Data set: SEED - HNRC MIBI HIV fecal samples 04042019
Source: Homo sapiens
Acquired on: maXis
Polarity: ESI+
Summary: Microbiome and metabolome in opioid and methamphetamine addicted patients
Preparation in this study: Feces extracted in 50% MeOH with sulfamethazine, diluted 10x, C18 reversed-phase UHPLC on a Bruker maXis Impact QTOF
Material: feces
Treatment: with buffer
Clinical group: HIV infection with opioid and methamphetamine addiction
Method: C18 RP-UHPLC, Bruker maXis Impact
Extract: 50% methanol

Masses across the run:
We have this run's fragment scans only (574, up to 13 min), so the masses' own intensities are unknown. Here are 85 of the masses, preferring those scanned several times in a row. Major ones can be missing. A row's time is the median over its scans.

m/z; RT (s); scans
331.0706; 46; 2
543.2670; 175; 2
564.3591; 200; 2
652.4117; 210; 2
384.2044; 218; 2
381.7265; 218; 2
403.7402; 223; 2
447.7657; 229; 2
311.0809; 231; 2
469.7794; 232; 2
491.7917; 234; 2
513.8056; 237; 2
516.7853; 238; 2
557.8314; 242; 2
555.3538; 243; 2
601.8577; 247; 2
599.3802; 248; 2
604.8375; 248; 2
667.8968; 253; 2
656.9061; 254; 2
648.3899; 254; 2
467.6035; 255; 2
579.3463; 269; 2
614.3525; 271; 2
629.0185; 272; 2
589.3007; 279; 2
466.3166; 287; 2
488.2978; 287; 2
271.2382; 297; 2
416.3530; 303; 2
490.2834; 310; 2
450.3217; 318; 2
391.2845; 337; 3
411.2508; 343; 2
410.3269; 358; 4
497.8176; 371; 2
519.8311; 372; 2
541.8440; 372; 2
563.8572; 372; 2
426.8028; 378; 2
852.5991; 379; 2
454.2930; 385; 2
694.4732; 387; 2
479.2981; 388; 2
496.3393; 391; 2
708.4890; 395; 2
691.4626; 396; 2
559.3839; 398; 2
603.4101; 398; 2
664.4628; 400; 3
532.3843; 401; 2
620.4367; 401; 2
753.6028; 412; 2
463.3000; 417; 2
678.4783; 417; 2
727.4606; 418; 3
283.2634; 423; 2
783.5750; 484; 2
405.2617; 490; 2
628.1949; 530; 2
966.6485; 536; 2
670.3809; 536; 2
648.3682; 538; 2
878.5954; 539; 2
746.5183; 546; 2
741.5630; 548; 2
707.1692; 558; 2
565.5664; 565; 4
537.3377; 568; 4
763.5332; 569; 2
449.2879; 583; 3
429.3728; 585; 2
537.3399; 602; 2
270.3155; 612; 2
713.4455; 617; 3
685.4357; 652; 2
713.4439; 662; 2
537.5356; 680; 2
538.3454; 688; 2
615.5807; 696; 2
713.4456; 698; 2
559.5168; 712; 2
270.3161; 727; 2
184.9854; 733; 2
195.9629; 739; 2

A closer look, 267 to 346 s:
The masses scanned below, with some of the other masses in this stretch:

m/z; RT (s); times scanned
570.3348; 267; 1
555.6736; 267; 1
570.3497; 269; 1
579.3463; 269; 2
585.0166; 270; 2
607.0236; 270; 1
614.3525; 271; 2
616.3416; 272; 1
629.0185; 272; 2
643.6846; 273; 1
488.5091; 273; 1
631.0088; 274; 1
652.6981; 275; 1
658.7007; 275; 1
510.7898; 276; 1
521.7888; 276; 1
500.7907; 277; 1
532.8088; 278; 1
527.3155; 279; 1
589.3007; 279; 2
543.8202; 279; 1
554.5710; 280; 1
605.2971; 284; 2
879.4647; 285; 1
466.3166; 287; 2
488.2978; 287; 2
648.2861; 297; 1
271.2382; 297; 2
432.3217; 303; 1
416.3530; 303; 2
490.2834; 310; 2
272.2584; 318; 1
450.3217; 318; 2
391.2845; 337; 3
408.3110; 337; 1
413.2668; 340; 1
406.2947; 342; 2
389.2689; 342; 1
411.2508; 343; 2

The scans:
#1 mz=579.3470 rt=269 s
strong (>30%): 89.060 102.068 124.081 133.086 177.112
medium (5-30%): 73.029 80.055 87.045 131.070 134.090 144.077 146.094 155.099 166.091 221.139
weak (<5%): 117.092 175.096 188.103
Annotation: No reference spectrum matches. Formula: undetermined. Fragments with one fitting formula: 144.077 C5H10N3O2+, 89.060 C4H9O2+. Often a marker: 89.060 (polyethylene glycol unit); isomers are possible.

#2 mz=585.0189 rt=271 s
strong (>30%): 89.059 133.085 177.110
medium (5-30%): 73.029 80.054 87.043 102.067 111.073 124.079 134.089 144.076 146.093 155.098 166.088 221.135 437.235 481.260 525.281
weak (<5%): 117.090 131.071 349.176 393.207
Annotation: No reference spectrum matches. Formula: undetermined. Fragments with one fitting formula: 146.093 C5H12N3O2+, 89.059 C4H9O2+, 73.029 C3H5O2+. Often a marker: 89.059 (polyethylene glycol unit); isomers are possible.

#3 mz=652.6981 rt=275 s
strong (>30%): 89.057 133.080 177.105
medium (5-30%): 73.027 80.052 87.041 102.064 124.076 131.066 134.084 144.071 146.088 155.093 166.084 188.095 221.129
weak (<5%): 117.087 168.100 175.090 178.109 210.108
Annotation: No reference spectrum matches. Formula: undetermined. Fragments with one fitting formula: 155.093 C6H11N4O+, 124.076 C7H10NO+.

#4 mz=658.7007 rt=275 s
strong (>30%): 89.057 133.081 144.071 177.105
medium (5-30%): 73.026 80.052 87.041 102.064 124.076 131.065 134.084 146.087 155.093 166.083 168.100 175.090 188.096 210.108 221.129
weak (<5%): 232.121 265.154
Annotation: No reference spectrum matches. Formula: undetermined. Fragments with one fitting formula: 155.093 C6H11N4O+, 124.076 C7H10NO+.

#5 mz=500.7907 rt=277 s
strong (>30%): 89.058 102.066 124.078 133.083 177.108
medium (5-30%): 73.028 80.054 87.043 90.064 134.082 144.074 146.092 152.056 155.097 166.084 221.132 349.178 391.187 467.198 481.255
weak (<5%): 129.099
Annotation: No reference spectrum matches. Formula: undetermined. Fragments with one fitting formula: 102.066 C3H8N3O+, 73.028 C3H5O2+.

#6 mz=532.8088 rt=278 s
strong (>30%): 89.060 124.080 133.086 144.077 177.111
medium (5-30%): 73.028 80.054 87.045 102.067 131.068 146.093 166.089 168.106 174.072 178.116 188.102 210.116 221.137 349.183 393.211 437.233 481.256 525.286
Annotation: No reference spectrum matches. Formula: undetermined. Fragments with one fitting formula: 146.093 C5H12N3O2+, 144.077 C5H10N3O2+, 89.060 C4H9O2+, 87.045 C4H7O2+, 73.028 C3H5O2+. Often a marker: 89.060 (polyethylene glycol unit); isomers are possible.

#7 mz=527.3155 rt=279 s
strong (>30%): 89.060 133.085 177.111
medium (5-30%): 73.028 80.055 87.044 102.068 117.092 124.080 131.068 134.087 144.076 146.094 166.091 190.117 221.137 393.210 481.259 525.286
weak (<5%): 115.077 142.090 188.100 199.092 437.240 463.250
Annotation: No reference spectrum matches. Formula: undetermined. Fragments with one fitting formula: 89.060 C4H9O2+, 87.044 C4H7O2+, 73.028 C3H5O2+. Often a marker: 89.060 (polyethylene glycol unit); isomers are possible.

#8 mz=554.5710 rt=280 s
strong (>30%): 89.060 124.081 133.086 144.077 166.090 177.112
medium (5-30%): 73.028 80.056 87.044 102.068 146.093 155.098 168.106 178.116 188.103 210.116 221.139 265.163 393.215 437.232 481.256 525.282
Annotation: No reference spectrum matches. Formula: undetermined. Fragments with one fitting formula: 144.077 C5H10N3O2+, 89.060 C4H9O2+, 87.044 C4H7O2+, 73.028 C3H5O2+. Often a marker: 89.060 (polyethylene glycol unit); isomers are possible.

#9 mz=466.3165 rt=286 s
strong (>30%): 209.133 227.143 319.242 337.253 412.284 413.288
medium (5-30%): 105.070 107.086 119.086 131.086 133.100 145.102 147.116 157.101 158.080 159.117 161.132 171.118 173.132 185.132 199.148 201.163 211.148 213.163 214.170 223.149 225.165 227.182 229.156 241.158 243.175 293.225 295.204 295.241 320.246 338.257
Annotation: Putatively glycocholic acid (C26H43NO6, [M+H]+): C1(O)CC2C(C(O)CC3CC(O)CCC32C)C2CCC(C(C)CCC(=O)NCC(=O)O)C12C.
Peak formulas, by exact mass: 105.070 C8H9+; 107.086 C8H11+; 119.086 C9H11+; 131.086 C10H11+; 145.102 C11H13+; 157.101 C12H13+; 158.080 C7H12NO3+ (piece *C(C)CCC(=O)NCC(=O)O); 159.117 C12H15+; 161.132 C12H17+; 173.132 C13H17+; 185.132 C14H17+; 199.148 C15H19+; 209.133 C16H17+; 211.148 C16H19+; 223.149 C17H19+; 225.165 C17H21+; 227.143 C16H19O+; 243.175 C17H23O+; 319.242 C24H31+; 337.253 C24H33O+; 412.284 C26H38NO3+ (loss of 3 H2O)

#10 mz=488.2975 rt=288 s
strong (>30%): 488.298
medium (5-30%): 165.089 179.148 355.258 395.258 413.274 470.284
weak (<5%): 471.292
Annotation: Elutes with scan 9, and the two masses fit one molecule, C26H43NO6, as [M+H]+ there and [M+Na]+ here. [M+Na]+ of C26H43NO6; a weak lead is glycocholic acid, CC(CCC(=O)NCC(=O)O)C1CCC2C3C(O)CC4CC(O)CCC4(C)C3CC(O)C12C or something close to it.

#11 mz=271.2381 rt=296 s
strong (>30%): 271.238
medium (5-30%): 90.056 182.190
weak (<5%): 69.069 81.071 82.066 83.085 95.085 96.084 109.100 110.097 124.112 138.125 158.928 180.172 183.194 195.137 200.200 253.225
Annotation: Best ion formula, uncertain: C15H31N2O2+. A better scan would help confirm this. (p = 0.72).
Peak formulas, by exact mass: 82.066 C5H8N+ (loss of C10H23NO2); 83.085 C6H11+ (loss of C9H20N2O2); 90.056 C3H8NO2+ (loss of C12H23N); 95.085 C7H11+ (loss of C8H20N2O2); 109.100 C8H13+ (loss of C7H18N2O2); 110.097 C7H12N+ (loss of C8H19NO2); 124.112 C8H14N+ (loss of C7H17NO2); 182.190 C12H24N+ (loss of C3H7NO2); 271.238 C15H31N2O2+ precursor

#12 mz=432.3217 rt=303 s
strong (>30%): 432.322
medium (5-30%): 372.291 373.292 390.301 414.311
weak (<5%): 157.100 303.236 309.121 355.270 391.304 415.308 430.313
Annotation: Likely formula C25H41N3O3 ([M+H]+, ion C25H42N3O3+). (p = 0.77).
Peak formulas, by exact mass: 157.100 C12H13+; 372.291 C24H38NO2+ (loss of CH4N2O); 390.301 C24H40NO3+ (loss of CH2N2); 414.311 C25H40N3O2+ (loss of H2O); 432.322 C25H42N3O3+ precursor
Ranked candidates for C25H41N3O3 [M+H]+: CC1(C)C2CC3=C(CCCC4CCNC(N)=N4)C(=O)CC31C(CCCCO)C(CO)C2 (in silico) 13%; CCCCCCC1C(C(=O)O)CC2CC3=C(CCCCN=C(N)N)C(=O)CC31C2(C)C (in silico) 4%; CC1(C)C2CC3=C(CCC(O)CCN=C(N)N)C(=O)CC31C(C1CCCC1)C(CO)C2 (in silico) 3%; not listed 80%

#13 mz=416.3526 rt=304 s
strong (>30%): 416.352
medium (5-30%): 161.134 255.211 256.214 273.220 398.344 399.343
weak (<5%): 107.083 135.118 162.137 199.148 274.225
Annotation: Ion formula C27H46NO2+; adduct and structure open. A better scan would help confirm this.

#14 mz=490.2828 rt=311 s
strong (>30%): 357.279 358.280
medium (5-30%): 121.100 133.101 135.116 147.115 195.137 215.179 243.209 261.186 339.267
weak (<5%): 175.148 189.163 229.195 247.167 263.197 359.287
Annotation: Ion formula C24H44NO7S+; adduct and structure open.

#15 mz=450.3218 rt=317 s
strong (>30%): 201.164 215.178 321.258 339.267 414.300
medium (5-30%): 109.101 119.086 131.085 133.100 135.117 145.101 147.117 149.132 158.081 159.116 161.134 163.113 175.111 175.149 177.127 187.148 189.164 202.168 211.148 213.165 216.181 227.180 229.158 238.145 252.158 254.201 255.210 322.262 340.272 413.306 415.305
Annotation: [M+H]+ of C26H43NO5, probably Glycoursodeoxycholic acid, CC(CCC(=O)NCC(=O)O)C1CCC2C3C(O)CC4CC(O)CCC4(C)C3CCC12C. (p = 0.83).
Peak formulas, by exact mass: 109.101 C8H13+; 119.086 C9H11+; 131.085 C10H11+; 135.117 C10H15+; 145.101 C11H13+; 147.117 C11H15+; 149.132 C11H17+; 158.081 C7H12NO3+ (piece *C(C)CCC(=O)NCC(=O)O); 159.116 C12H15+; 161.134 C12H17+; 163.113 C11H15O+; 175.111 C12H15O+; 175.149 C13H19+; 177.127 C12H17O+; 187.148 C14H19+; 189.164 C14H21+; 201.164 C15H21+; 211.148 C16H19+; 227.180 C17H23+; 238.145 C13H20NO3+; 321.258 C24H33+; 414.300 C26H40NO3+ (loss of 2 H2O)
Ranked candidates for C26H43NO5 [M+H]+: Glycoursodeoxycholic acid, CC(CCC(=O)NCC(=O)O)C1CCC2C3C(O)CC4CC(O)CCC4(C)C3CCC12C 83%; glycodeoxycholic acid, CC(CCC(=O)NCC(=O)O)C1CCC2C3CCC4CC(O)CCC4(C)C3CC(O)C12C 3%; not listed 14%

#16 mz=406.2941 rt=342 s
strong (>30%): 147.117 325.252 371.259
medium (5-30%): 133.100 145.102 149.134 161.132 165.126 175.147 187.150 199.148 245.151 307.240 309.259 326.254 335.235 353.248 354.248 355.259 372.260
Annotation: Likely formula C24H36O4 ([M+NH4]+, ion C24H40NO4+). A better scan would help confirm this. (p = 0.78).
Peak formulas, by exact mass: 147.117 C11H15+; 161.132 C12H17+; 199.148 C15H19+; 309.259 C23H33+; 325.252 C23H33O+; 353.248 C24H33O2+ (loss of 2 H2O + NH3); 371.259 C24H35O3+ (loss of H2O + NH3)
Ranked candidates: 3,12-Diketocholanic acid, CC(CCC(=O)O)C1CCC2C3CCC4CC(=O)CCC4(C)C3CC(=O)C12C as [M+NH4]+ 40%; CC(CCC(N)=O)C1CCC2C3C(O)CC4CC(O)CCC4(C)C3CC(=O)C12C as [M+H]+ 3%; 7,12-Dioxo-5beta-cholan-24-oic acid, CC(CCC(=O)O)C1CCC2C3C(=O)CC4CCCCC4(C)C3CC(=O)C12C as [M+NH4]+ 3%; not listed 54%

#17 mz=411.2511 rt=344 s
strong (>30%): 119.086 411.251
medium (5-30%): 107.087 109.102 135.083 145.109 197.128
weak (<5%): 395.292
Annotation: Elutes with scan 16, and together they fit one molecule, C24H36O4, as [M+NH4]+ there and [M+Na]+ here. Tentatively 3,12-Diketocholanic acid, CC(CCC(=O)O)C1CCC2C3CCC4CC(=O)CCC4(C)C3CC(=O)C12C (C24H36O4, [M+Na]+). A better scan would help confirm this. (p = 0.52).
Peak formulas, by exact mass: 107.087 C8H11+; 109.102 C8H13+; 119.086 C9H11+; 411.251 C24H36NaO4+ precursor
Ranked candidates for C24H36O4 [M+Na]+: 3,12-Diketocholanic acid, CC(CCC(=O)O)C1CCC2C3CCC4CC(=O)CCC4(C)C3CC(=O)C12C 52%; 3,7-Diketocholanic acid, CC(CCC(=O)O)C1CCC2C3C(=O)CC4CC(=O)CCC4(C)C3CCC12C 9%; 3,6-Diketocholanic acid, CC(CCC(=O)O)C1CCC2C3CC(=O)C4CC(=O)CCC4(C)C3CCC12C 7%; not listed 32%

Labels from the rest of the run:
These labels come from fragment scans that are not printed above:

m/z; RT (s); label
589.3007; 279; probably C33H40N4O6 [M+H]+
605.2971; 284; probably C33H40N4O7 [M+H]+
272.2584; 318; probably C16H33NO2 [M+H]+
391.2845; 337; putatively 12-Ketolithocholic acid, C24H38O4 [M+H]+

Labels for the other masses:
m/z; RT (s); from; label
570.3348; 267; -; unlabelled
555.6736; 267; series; likely a PEG-type polymer or detergent, one of a series 44.026 Da apart in neutral mass
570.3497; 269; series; likely a PEG-type polymer or detergent, one of a series 44.026 Da apart in neutral mass
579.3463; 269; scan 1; unlabelled
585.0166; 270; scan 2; unlabelled
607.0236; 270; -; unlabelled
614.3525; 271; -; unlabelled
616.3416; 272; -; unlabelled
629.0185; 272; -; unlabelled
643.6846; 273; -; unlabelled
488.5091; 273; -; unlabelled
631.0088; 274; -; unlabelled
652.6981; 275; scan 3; unlabelled
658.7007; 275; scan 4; unlabelled
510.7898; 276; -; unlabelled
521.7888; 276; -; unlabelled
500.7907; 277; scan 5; unlabelled
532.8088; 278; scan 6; unlabelled
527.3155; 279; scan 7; unlabelled
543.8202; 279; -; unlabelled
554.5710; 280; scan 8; unlabelled
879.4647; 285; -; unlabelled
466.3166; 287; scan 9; putatively glycocholic acid, C26H43NO6 [M+H]+
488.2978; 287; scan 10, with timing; probably [M+Na]+ of the molecule that gives 466.3166 (putatively glycocholic acid)
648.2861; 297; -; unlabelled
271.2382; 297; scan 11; tentatively C15H31N2O2+
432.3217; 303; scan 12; probably C25H41N3O3 [M+H]+
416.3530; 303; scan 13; probably C27H46NO2+
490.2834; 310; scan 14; probably C24H44NO7S+
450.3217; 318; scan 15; likely Glycoursodeoxycholic acid, C26H43NO5 [M+H]+
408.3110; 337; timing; probably [M+NH4]+ of the molecule that gives 391.2845 (putatively 12-Ketolithocholic acid)
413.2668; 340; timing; probably [M+Na]+ of the molecule that gives 391.2845 (putatively 12-Ketolithocholic acid)
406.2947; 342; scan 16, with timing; probably [M+NH4]+ of the molecule that gives 411.2508 (tentatively 3,12-Diketocholanic acid)
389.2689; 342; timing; probably [M+H]+ of the molecule that gives 411.2508 (tentatively 3,12-Diketocholanic acid)
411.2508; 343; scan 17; tentatively 3,12-Diketocholanic acid, C24H36O4 [M+Na]+

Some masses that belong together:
- At 287 s, 2 masses probably come from one molecule, putatively glycocholic acid (C26H43NO6): 466.3166 [M+H]+ and 488.2978 [M+Na]+.
- At 337 s, 3 masses probably come from one molecule, putatively 12-Ketolithocholic acid (C24H38O4): 391.2845 [M+H]+, 413.2668 [M+Na]+ and 408.3110 [M+NH4]+.
- At 343 s, 3 masses probably come from one molecule, tentatively 3,12-Diketocholanic acid (C24H36O4): 411.2508 [M+Na]+, 389.2689 [M+H]+ and 406.2947 [M+NH4]+.